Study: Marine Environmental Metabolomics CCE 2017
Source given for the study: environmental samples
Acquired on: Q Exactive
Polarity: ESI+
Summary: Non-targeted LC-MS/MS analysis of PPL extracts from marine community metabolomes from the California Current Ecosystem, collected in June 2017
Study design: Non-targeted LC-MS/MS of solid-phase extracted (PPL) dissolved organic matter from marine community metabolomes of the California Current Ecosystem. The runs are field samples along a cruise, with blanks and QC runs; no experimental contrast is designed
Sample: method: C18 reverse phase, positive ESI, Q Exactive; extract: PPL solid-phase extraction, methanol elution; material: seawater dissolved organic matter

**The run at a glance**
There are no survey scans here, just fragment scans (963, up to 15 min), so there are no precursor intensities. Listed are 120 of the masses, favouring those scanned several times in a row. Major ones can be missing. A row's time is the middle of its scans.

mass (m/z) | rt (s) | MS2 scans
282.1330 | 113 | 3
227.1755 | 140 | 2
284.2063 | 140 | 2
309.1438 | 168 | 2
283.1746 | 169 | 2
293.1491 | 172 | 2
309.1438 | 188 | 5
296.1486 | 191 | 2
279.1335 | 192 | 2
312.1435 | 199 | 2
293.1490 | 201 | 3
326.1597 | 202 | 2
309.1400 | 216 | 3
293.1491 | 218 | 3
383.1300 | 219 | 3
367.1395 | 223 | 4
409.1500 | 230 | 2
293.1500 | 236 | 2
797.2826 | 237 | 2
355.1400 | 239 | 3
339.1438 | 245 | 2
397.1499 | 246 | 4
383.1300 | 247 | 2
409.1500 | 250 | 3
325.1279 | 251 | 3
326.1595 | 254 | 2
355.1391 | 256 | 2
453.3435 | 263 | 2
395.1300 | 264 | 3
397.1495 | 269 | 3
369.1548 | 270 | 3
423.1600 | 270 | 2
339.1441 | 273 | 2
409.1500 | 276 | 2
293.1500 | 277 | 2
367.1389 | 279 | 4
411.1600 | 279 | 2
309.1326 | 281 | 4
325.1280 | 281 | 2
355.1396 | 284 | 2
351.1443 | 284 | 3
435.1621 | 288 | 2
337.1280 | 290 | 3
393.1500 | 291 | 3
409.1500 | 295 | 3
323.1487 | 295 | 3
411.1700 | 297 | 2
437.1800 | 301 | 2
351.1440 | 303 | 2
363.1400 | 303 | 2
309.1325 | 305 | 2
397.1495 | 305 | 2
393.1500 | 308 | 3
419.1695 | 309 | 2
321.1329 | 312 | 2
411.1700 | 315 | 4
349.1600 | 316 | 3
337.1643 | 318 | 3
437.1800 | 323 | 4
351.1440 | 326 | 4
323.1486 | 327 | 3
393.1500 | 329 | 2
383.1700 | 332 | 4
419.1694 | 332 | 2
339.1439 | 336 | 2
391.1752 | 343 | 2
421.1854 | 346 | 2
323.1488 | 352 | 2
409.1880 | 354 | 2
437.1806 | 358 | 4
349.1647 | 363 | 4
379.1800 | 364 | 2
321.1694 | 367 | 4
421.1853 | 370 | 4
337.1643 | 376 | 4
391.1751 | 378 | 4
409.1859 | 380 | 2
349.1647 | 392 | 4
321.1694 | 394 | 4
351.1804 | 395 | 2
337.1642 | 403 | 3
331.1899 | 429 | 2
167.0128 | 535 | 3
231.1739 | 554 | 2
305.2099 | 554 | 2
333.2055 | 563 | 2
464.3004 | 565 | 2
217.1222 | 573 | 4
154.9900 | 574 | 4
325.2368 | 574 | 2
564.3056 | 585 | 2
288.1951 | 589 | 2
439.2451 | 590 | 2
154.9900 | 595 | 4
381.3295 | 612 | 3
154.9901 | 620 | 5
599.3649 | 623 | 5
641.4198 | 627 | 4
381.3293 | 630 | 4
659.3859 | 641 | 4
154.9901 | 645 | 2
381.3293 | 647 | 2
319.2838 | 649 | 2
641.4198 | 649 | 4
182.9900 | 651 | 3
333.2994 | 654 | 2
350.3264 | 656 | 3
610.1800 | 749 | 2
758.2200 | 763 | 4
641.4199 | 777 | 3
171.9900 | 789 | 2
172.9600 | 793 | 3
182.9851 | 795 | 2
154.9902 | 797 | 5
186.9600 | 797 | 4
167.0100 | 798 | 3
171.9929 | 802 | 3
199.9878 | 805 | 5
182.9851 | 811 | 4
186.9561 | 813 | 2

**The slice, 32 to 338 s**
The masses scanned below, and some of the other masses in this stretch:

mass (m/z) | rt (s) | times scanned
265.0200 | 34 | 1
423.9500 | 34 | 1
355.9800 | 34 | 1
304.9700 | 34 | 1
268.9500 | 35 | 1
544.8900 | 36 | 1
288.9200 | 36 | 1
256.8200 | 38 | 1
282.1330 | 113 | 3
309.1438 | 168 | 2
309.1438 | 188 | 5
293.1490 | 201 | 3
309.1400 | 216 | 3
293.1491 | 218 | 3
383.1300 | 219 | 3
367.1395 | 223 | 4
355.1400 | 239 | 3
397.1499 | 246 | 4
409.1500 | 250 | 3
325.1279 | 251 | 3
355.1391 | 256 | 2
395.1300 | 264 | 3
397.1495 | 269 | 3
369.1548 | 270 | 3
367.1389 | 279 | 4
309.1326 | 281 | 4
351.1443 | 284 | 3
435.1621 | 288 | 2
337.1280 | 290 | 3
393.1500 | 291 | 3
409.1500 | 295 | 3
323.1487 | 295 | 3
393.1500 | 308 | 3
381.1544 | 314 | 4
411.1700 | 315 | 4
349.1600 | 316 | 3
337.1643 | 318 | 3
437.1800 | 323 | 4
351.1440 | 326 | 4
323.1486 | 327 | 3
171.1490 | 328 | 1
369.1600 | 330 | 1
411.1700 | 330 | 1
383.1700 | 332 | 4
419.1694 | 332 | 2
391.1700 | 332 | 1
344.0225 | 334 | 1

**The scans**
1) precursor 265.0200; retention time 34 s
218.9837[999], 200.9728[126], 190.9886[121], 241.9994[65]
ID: Reads as inorganic or metal-containing ion.

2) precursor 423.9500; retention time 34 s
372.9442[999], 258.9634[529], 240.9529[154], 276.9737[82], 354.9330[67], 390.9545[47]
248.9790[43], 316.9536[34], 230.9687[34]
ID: Reads as inorganic or metal-containing ion.

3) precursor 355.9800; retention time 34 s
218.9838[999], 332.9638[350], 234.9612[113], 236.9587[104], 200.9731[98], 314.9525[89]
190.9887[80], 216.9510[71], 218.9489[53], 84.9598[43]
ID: Reads as inorganic or metal-containing ion.

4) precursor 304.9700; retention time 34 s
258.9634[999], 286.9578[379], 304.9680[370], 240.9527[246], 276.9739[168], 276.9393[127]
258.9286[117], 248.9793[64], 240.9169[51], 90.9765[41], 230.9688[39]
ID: Reads as inorganic or metal-containing ion.

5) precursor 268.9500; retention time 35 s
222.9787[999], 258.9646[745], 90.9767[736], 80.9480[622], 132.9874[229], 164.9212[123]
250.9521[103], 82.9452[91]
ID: Reads as inorganic or metal-containing ion.

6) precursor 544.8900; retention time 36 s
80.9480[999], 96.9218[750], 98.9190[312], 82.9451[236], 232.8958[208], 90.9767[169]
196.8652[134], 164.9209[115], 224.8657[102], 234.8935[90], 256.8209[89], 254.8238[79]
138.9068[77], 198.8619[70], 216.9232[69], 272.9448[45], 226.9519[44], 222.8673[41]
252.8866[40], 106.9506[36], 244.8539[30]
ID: Reads as inorganic or metal-containing ion.

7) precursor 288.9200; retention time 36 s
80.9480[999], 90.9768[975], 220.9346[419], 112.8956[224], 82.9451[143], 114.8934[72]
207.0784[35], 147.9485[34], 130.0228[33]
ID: Reads as inorganic or metal-containing ion.

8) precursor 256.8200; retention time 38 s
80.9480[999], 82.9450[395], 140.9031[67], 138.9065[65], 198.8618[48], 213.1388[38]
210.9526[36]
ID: Reads as inorganic or metal-containing ion.

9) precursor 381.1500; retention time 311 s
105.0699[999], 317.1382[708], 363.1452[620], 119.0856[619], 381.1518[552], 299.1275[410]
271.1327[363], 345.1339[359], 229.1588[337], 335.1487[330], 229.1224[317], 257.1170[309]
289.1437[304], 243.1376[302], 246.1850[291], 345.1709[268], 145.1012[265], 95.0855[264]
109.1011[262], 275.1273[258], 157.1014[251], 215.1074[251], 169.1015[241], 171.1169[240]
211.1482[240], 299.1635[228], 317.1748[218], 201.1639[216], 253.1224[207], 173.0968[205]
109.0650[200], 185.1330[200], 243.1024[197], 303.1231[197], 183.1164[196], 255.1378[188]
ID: Small ions: 171.1169 C13H15+, 169.1015 C13H13+, 157.1014 C12H13+, 119.0856 C9H11+, 109.1011 C8H13+, 109.0650 C7H9O+, 105.0699 C8H9+, 95.0855 C7H11+. No formula scored well. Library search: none.

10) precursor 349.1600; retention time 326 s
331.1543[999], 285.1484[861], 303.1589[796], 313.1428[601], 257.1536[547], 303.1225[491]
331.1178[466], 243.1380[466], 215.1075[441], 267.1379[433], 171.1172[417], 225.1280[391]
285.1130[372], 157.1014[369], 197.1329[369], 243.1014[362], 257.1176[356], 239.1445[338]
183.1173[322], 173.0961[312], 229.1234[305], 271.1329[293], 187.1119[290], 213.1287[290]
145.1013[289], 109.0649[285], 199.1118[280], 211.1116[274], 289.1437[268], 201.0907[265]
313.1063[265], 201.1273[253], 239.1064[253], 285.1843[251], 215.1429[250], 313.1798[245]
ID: Small ions: 171.1172 C13H15+, 157.1014 C12H13+, 109.0649 C7H9O+. No formula scored well. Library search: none.

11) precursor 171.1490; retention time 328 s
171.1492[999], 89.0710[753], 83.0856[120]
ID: Likely formula C9H18N2O ([M+H]+, ion C9H19N2O+).
Possible structures for C9H18N2O [M+H]+ (probability):
2-amino-N-cyclohexylpropanamide, CC(N)C(=O)NC1CCCCC1 (0.08)
2-(methylamino)-N-(1-methylcyclopentyl)acetamide, CNCC(=O)NC1(C)CCCC1 (0.04)
1-Cyclohexyl-3-ethylurea, CCNC(=O)NC1CCCCC1 (0.04)
not listed (0.84)
Peak assignments:
83.0856 C6H11+ (loss of C3H8N2O)
89.0710 C3H9N2O+ (loss of C6H10)
171.1492 C9H19N2O+ (precursor)

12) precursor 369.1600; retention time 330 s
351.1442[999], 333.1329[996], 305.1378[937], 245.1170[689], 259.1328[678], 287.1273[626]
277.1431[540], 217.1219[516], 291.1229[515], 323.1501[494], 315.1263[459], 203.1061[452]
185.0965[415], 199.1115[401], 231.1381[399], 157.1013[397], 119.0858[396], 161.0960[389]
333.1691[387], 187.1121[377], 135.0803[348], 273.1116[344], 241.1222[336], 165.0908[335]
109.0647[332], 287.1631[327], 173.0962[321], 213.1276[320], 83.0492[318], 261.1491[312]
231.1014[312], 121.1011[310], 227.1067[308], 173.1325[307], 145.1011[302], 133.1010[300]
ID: Reads as calcium adduct ion (CaC12H31N3O5S+).

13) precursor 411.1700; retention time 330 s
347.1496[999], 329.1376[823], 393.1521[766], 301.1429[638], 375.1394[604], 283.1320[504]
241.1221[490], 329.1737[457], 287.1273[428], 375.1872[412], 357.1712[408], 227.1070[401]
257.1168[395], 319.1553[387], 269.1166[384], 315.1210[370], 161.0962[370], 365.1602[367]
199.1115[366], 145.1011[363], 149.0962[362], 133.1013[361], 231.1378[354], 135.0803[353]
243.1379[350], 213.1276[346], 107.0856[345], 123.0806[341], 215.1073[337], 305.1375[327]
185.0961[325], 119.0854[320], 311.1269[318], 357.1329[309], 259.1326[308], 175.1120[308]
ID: Reads as calcium adduct ion (CaC16H34NO6Cl+).

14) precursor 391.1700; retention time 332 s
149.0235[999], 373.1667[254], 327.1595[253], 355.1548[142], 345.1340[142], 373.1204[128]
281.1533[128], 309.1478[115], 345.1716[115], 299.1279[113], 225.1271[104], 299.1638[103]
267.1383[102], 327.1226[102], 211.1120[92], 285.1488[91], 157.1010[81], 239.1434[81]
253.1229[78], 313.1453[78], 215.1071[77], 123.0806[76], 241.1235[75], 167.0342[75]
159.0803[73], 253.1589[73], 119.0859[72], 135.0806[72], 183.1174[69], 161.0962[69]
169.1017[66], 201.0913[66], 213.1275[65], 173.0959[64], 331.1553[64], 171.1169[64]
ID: Reads as calcium adduct ion (CaC16H33NO5S+).

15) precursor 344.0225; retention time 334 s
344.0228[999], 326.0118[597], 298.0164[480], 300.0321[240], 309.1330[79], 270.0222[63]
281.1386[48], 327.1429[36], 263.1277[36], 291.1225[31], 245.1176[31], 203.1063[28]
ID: Likely formula C16H9NO6S ([M+H]+, ion C16H10NO6S+).
Peak assignments:
270.0222 C14H8NO3S+ (loss of C2H2O3)
298.0164 C15H8NO4S+ (loss of CH2O2)
300.0321 C15H10NO4S+ (loss of CO2)
344.0228 C16H10NO6S+ (precursor)

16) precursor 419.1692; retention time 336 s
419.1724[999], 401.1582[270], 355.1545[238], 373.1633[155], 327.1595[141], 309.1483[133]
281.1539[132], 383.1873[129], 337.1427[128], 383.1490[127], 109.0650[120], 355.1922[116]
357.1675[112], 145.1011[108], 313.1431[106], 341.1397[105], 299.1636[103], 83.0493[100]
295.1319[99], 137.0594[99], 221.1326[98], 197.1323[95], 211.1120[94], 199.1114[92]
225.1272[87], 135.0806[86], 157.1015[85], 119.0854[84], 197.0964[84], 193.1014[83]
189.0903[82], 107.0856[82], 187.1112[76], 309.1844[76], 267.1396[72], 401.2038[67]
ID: Ion formula probably C22H27O8+. A better scan would help confirm this.
Peak assignments:
83.0493 C5H7O+
107.0856 C8H11+
109.0650 C7H9O+
119.0854 C9H11+
135.0806 C9H11O+
137.0594 C8H9O2+
157.1015 C12H13+
187.1112 C13H15O+
189.0903 C12H13O2+
193.1014 C15H13+
197.0964 C14H13O+
197.1323 C15H17+
199.1114 C14H15O+
211.1120 C15H15O+
221.1326 C17H17+
225.1272 C16H17O+
281.1539 C19H21O2+
295.1319 C19H19O3+
299.1636 C19H23O3+
309.1483 C20H21O3+
313.1431 C19H21O4+
327.1595 C20H23O4+ (loss of C2H4O4)
337.1427 C21H21O4+
341.1397 C20H21O5+ (loss of C2H6O3)
355.1545 C21H23O5+ (loss of CH2O2 + H2O)
373.1633 C21H25O6+ (loss of CH2O2)
383.1490 C22H23O6+ (loss of 2 H2O)
401.1582 C22H25O7+ (loss of H2O)
419.1724 C22H27O8+ (precursor)

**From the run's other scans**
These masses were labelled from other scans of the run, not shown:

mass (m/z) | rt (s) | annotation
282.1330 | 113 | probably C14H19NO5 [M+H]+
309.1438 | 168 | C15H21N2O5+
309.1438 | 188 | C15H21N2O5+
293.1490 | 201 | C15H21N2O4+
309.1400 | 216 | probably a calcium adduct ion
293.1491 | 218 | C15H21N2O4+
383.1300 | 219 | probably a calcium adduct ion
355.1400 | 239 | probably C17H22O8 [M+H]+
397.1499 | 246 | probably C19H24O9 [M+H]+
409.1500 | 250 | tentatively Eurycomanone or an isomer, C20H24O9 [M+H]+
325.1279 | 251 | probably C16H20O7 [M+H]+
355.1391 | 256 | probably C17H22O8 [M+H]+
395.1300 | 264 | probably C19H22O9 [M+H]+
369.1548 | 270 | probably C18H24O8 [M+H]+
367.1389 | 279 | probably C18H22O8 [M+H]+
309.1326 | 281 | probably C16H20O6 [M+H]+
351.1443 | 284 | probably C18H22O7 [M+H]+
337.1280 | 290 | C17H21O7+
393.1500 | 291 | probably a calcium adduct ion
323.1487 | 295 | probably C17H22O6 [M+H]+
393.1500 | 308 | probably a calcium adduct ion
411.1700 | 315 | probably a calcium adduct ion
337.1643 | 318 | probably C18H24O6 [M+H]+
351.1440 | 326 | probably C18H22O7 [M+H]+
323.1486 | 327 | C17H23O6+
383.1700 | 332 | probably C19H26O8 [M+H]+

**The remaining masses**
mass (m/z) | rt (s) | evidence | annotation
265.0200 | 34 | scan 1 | probably an inorganic or metal-containing ion
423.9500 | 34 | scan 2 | probably an inorganic or metal-containing ion
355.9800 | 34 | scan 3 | probably an inorganic or metal-containing ion
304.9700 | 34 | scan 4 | probably an inorganic or metal-containing ion
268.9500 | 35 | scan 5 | probably an inorganic or metal-containing ion
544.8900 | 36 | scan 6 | probably an inorganic or metal-containing ion
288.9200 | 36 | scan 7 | probably an inorganic or metal-containing ion
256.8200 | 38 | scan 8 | probably an inorganic or metal-containing ion
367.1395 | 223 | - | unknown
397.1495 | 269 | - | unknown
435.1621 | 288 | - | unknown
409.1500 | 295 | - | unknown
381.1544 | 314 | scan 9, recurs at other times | unknown (perhaps background, or a peak's tail)
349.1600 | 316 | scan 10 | unknown
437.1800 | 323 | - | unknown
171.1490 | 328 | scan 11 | probably C9H18N2O [M+H]+
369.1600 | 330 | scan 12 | probably a calcium adduct ion
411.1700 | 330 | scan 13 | probably a calcium adduct ion
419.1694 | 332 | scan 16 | tentatively C22H27O8+
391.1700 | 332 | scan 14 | probably a calcium adduct ion
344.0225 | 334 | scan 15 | probably C16H9NO6S [M+H]+